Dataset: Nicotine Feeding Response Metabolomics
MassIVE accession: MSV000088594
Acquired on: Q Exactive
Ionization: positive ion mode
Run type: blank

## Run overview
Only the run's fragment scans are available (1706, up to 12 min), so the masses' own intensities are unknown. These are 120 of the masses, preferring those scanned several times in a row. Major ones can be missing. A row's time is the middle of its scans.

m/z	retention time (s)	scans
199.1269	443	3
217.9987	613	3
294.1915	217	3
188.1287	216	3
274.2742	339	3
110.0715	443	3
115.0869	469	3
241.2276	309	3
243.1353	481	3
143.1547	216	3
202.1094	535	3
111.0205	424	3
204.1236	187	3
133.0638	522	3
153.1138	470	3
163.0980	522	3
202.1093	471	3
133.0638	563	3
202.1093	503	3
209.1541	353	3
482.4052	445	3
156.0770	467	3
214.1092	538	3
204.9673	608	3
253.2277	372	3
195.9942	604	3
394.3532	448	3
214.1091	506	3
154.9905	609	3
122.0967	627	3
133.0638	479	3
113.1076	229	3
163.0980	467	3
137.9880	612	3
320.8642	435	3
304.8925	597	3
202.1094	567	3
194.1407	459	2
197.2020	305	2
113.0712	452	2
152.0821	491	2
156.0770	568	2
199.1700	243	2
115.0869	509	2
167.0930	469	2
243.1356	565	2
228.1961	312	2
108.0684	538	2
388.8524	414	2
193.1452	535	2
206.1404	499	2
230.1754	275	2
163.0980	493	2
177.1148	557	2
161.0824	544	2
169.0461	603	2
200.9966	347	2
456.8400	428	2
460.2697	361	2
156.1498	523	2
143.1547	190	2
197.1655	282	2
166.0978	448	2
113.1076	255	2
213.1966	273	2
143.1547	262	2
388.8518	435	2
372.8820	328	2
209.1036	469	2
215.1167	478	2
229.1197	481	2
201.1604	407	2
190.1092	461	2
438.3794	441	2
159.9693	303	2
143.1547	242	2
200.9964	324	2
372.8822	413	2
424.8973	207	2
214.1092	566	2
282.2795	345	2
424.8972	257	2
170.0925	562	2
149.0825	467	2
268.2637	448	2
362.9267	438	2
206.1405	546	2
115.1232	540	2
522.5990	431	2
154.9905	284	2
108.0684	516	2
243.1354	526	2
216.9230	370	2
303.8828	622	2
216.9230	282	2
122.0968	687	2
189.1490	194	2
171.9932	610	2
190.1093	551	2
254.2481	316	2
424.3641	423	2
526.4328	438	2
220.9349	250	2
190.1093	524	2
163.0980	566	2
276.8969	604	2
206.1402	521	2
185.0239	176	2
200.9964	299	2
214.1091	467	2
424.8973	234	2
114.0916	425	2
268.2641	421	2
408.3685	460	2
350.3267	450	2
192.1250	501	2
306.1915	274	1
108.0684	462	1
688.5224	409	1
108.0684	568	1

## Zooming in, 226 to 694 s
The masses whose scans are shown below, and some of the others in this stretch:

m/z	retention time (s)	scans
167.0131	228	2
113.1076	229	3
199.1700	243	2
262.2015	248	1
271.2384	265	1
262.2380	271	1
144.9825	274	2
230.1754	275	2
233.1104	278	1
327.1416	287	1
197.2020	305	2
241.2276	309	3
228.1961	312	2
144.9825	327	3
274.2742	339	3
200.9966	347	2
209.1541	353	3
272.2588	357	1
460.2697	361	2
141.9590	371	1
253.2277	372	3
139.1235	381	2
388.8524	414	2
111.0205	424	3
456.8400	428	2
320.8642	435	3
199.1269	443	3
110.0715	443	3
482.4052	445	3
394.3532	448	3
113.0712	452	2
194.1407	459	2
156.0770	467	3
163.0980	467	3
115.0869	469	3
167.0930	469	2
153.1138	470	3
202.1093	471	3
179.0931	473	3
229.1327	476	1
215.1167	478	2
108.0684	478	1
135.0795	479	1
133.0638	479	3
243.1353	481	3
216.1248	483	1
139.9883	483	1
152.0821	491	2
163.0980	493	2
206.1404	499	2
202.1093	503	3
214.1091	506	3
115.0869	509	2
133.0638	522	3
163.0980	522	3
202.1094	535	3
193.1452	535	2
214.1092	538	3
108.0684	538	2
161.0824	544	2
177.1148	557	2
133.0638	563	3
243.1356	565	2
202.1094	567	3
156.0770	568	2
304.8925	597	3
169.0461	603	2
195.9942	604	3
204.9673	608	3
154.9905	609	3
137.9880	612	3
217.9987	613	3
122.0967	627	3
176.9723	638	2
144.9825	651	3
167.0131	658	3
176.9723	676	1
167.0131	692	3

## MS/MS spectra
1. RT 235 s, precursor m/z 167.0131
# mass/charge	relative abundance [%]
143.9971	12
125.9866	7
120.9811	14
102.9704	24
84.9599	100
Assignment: Likely inorganic or metal-containing ion. Confidence 0.80.

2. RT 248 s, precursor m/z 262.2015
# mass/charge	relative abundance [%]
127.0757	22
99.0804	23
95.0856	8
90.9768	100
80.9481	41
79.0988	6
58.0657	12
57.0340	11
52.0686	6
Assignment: Best ion formula, uncertain: C13H28NO4+. This scan alone may not settle the call. Some main peaks are unassigned, so the spectrum may be mixed.

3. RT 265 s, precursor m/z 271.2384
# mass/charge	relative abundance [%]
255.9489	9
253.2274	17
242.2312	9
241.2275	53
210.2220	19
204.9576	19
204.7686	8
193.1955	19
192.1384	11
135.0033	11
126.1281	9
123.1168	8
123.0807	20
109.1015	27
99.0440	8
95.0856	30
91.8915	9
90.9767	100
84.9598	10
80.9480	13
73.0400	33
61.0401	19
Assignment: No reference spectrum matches. No formula scored well. Neutral losses: H2O to 253.2274, CH2O to 241.2275. Low-mass fragments fit 126.1281 C8H16N+, 73.0400 C2H5N2O+.

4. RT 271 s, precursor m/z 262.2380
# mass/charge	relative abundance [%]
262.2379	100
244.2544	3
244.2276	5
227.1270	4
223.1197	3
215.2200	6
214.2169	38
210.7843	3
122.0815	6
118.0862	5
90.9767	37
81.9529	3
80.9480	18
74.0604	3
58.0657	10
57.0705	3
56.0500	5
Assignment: Composition C14H32NO3+; not identified further. Confidence 0.93. Class: Organonitrogen compounds. This scan alone may not settle the call.
Structure candidates for C14H32NO3 [M]+, most likely first: CCCCCCCCCC[N+](O)(CCO)CCO (in silico): 12% | none of these: 88%
Peak assignments: 262.2379: C14H32NO3+ (precursor) | 244.2276: C14H30NO2+ (H2O lost) | 214.2169: C13H28NO+ (CH4O2 lost) | 122.0815: C4H12NO3+ | 118.0862: C5H12NO2+ | 74.0604: C3H8NO+ | 58.0657: C3H8N+ | 57.0705: C4H9+ | 56.0500: C3H6N+

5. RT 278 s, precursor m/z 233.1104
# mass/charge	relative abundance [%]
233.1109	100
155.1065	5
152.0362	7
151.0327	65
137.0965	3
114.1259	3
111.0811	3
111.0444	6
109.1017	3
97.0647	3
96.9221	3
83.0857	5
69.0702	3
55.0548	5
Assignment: Likely formula C13H16N2S ([M+H]+, ion C13H17N2S+). Confidence 0.88.
Peak assignments: 233.1109: C13H17N2S+ (precursor) | 151.0327: C7H7N2S+ (C6H10 lost) | 109.1017: C8H13+ | 83.0857: C6H11+ | 69.0702: C5H9+ | 55.0548: C4H7+

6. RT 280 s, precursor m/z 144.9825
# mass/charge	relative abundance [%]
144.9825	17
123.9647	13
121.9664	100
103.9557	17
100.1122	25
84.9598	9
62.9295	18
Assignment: Likely inorganic or metal-containing ion. Confidence 0.80.

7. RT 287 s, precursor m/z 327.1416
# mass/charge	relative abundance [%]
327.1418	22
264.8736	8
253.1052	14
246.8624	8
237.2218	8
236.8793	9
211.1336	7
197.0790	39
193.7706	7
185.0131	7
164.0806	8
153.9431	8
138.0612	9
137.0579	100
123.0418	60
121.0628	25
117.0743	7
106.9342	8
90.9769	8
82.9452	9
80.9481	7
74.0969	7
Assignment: Best ion formula, uncertain: C14H24NaO7+. Confidence 0.57.
Peak assignments: 327.1418: C14H24NaO7+ (precursor) | 211.1336: C12H19O3+ | 137.0579: C6H10NaO2+ | 123.0418: C5H8NaO2+ | 121.0628: C6H10NaO+

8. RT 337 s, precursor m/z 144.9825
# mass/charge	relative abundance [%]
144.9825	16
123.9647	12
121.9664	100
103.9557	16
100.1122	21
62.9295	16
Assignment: Likely inorganic or metal-containing ion. Confidence 0.80.

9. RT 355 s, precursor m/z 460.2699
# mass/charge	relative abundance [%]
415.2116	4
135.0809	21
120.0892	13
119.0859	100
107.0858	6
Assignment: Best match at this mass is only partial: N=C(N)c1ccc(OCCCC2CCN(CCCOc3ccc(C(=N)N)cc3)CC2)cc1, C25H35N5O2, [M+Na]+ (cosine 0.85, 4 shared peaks). No formula scored well.

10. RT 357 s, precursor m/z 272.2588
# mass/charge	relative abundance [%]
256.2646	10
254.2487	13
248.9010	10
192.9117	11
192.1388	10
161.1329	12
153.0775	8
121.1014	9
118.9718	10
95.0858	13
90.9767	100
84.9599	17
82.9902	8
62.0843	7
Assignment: Composition C16H34NO2+; not identified further. This scan alone may not settle the call. Some main peaks are unassigned, so the spectrum may be mixed.

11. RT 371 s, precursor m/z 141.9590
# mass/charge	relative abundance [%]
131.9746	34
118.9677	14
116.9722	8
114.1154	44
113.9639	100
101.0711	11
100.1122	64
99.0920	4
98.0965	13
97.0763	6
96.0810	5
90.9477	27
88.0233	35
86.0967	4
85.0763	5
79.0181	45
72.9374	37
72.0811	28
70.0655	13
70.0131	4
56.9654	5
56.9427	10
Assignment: Likely inorganic or metal-containing ion. This scan alone may not settle the call. Confidence 0.78.

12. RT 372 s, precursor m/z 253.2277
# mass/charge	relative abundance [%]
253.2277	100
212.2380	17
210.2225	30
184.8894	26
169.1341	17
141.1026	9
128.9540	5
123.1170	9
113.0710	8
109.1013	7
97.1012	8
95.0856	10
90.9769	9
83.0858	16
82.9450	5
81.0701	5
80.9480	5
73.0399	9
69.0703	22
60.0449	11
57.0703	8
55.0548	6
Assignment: Best ion formula, uncertain: C15H29N2O+. This scan alone may not settle the call. Confidence 0.75.
Peak assignments: 253.2277: C15H29N2O+ (precursor) | 210.2225: C14H28N+ (HNCO lost) | 169.1341: C9H17N2O+ (C6H12 lost) | 141.1026: C7H13N2O+ | 123.1170: C9H15+ | 113.0710: C5H9N2O+ | 109.1013: C8H13+ | 97.1012: C7H13+ | 95.0856: C7H11+ | 83.0858: C6H11+ | 81.0701: C6H9+ | 73.0399: C2H5N2O+ | 69.0703: C5H9+ | 60.0449: C2H6NO+ | 57.0703: C4H9+ | 55.0548: C4H7+

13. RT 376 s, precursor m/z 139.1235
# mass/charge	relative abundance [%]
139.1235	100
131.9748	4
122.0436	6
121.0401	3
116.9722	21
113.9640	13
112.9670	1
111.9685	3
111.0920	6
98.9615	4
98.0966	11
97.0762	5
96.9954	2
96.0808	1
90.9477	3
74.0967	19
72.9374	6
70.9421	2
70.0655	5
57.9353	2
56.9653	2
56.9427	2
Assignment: Best ion formula, uncertain: C8H15N2+. This spectrum alone may not be enough to confirm it.

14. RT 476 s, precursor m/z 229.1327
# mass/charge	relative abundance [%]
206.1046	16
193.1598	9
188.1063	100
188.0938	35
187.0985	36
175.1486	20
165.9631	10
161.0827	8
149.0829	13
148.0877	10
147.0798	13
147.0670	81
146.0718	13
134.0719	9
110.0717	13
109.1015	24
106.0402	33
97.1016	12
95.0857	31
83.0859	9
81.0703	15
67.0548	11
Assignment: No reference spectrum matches. Candidate ion formulas, none certain: C14H17N2O+ 0.38. Low-mass fragments fit 97.1016 C7H13+, 83.0859 C6H11+.

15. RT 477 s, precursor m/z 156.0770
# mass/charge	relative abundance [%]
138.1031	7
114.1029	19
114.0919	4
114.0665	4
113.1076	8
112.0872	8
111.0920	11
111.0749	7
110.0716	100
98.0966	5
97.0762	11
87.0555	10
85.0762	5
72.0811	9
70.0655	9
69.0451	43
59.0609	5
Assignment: Tentatively histidine, NC(Cc1c[nH]cn1)C(=O)O (C6H9N3O2, [M+H]+). Confidence 0.63.
Structure candidates for C6H9N3O2 [M+H]+, most likely first: histidine, NC(Cc1c[nH]cn1)C(=O)O: 63% | none of these: 37%
Peak assignments: 114.0665: C4H8N3O+ (C2H2O lost) | 112.0872: C5H10N3+ (CO2 lost) | 110.0716: C5H8N3+ (CH2O2 lost) | 97.0762: C5H9N2+ (CHNO2 lost) | 87.0555: C3H7N2O+ (C3H3NO lost) | 85.0762: C4H9N2+ (C2HNO2 lost) | 72.0811: C4H10N+ (C2N2O2 lost) | 70.0655: C4H8N+ (C2H2N2O2 lost) | 69.0451: C3H5N2+ (C3H5NO2 lost) | 59.0609: C2H7N2+ (C4H3NO2 lost)

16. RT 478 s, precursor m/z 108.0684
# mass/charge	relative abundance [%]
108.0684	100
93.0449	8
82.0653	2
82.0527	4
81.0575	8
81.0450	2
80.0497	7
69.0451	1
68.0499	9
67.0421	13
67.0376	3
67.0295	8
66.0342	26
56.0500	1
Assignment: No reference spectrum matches. No formula scored well. Neutral losses: HCN to 81.0575. Low-mass fragments fit 67.0295 C3H3N2+.

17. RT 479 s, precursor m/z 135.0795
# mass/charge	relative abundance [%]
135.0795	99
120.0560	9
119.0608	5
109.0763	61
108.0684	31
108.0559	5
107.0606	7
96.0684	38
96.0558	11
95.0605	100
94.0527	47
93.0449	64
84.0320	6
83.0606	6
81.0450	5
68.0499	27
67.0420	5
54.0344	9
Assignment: Best ion formula, uncertain: C9H11O+. Possibly formed in the source. Some main peaks are unassigned, so the spectrum may be mixed.

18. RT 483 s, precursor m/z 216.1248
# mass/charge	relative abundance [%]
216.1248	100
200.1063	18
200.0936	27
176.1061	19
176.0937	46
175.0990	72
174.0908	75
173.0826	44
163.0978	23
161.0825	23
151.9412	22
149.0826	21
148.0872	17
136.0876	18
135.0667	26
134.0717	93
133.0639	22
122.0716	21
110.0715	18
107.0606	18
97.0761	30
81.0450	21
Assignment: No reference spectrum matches. Candidate ion formulas, none certain: C10H18NO4+ 0.41.

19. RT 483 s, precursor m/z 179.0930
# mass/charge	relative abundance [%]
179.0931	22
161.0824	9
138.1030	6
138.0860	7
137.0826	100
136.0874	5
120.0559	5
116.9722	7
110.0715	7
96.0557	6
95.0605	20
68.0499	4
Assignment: Likely formula C8H10N4O ([M+H]+, ion C8H11N4O+). Confidence 0.84.
Peak assignments: 179.0931: C8H11N4O+ (precursor) | 161.0824: C8H9N4+ (H2O lost) | 137.0826: C6H9N4+ (C2H2O lost) | 136.0874: C7H10N3+ (HNCO lost) | 120.0559: C6H6N3+ (C2H5NO lost) | 110.0715: C5H8N3+ (C3H3NO lost) | 96.0557: C4H6N3+ (C4H5NO lost) | 95.0605: C5H7N2+ (C3H4N2O lost) | 68.0499: C4H6N+

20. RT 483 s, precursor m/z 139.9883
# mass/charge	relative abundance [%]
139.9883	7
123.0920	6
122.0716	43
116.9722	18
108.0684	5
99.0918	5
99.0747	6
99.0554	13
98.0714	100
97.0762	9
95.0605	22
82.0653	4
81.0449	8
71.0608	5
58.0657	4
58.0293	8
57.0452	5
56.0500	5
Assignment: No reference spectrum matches. No formula scored well.

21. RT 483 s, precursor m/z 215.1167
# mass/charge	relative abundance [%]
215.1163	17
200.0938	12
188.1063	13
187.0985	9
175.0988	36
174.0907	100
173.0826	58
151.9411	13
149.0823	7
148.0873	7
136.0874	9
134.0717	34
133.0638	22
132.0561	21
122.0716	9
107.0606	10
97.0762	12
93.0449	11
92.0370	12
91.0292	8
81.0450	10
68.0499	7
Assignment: Best ion formula, uncertain: C8H15N4O3+. Another ion of the same compound would help confirm this. Some main peaks are unassigned, so the spectrum may be mixed.

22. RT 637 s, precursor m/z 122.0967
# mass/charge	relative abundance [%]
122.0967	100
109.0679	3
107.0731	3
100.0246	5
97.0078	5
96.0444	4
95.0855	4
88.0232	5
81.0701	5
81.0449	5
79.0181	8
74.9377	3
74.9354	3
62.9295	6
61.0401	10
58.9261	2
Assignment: Best ion formula, uncertain: C8H12N+.

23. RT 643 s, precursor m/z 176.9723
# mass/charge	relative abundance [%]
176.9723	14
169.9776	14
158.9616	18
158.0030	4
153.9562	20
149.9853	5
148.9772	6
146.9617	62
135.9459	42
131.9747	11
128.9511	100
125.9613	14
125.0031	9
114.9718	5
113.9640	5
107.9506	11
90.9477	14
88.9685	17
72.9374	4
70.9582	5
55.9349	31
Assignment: Likely inorganic or metal-containing ion. Confidence 0.80.

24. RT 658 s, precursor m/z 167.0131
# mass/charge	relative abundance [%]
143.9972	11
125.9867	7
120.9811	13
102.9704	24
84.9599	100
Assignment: Likely inorganic or metal-containing ion. Confidence 0.80.

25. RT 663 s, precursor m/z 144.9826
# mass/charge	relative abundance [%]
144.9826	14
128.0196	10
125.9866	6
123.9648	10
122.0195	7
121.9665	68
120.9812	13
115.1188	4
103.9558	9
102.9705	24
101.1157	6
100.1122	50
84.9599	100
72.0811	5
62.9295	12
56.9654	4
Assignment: Likely inorganic or metal-containing ion. Confidence 0.80.

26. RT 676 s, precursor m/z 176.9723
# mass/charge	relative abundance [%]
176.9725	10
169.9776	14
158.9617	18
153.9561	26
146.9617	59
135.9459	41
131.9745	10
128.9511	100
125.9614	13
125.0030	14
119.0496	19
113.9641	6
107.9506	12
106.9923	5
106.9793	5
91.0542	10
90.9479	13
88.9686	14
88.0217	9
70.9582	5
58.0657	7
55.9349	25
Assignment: Likely inorganic or metal-containing ion. Confidence 0.80.

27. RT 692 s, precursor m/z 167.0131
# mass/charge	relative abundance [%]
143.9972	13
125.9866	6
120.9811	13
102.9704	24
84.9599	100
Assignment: Likely inorganic or metal-containing ion. Confidence 0.80.

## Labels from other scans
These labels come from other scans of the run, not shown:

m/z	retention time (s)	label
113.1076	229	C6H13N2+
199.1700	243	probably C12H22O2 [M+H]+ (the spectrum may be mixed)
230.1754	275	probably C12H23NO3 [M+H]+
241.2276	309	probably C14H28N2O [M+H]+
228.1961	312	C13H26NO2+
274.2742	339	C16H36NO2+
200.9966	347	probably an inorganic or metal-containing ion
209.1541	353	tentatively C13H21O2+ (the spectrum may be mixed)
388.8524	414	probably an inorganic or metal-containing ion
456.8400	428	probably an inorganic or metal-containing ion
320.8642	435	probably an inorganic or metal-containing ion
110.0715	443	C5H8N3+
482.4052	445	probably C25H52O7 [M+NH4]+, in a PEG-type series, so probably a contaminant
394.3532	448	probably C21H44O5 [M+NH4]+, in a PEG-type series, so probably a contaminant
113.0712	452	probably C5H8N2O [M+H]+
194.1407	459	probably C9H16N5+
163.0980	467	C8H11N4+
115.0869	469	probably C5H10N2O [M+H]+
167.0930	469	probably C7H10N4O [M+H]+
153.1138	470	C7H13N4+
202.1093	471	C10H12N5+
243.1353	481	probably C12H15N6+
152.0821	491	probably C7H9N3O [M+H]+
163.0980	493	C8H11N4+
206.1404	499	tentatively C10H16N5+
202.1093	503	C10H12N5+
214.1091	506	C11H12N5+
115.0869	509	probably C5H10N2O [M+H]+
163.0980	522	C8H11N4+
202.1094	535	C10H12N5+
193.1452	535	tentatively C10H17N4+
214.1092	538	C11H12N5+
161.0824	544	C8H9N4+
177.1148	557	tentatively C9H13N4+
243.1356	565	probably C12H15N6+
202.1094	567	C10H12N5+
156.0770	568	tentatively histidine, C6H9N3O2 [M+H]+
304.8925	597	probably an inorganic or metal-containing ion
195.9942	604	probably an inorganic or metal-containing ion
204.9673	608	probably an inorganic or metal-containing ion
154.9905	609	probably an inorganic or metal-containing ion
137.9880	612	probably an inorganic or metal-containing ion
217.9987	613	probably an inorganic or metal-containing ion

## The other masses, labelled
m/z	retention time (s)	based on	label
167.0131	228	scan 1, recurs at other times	probably an inorganic or metal-containing ion (perhaps background, or a peak's tail)
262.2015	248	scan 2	tentatively C13H28NO4+ (the spectrum may be mixed)
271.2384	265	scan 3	unknown
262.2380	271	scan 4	probably C14H32NO3+
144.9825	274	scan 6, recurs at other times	probably an inorganic or metal-containing ion (perhaps background, or a peak's tail)
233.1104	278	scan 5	probably C13H16N2S [M+H]+
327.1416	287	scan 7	tentatively C14H24NaO7+
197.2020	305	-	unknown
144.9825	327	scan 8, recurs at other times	probably an inorganic or metal-containing ion (perhaps background, or a peak's tail)
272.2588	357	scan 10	probably C16H34NO2+ (the spectrum may be mixed)
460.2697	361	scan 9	unknown
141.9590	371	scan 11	probably an inorganic or metal-containing ion
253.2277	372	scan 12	tentatively C15H29N2O+
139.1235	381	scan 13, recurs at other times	tentatively C8H15N2+ (perhaps background, or a peak's tail)
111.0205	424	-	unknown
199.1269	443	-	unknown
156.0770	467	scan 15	tentatively histidine, C6H9N3O2 [M+H]+
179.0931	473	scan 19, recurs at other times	probably C8H10N4O [M+H]+ (perhaps background, or a peak's tail)
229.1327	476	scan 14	unknown
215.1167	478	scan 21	tentatively C8H15N4O3+ (the spectrum may be mixed)
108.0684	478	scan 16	unknown
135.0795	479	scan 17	tentatively C9H11O+ (the spectrum may be mixed)
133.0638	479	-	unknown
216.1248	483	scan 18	unknown
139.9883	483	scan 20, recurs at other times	unknown (perhaps background, or a peak's tail)
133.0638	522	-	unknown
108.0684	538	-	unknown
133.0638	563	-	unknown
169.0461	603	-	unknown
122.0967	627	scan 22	tentatively C8H12N+
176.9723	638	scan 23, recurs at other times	probably an inorganic or metal-containing ion (perhaps background, or a peak's tail)
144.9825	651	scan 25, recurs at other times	probably an inorganic or metal-containing ion (perhaps background, or a peak's tail)
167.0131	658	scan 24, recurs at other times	probably an inorganic or metal-containing ion (perhaps background, or a peak's tail)
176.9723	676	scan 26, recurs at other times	probably an inorganic or metal-containing ion (perhaps background, or a peak's tail)
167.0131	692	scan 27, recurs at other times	probably an inorganic or metal-containing ion (perhaps background, or a peak's tail)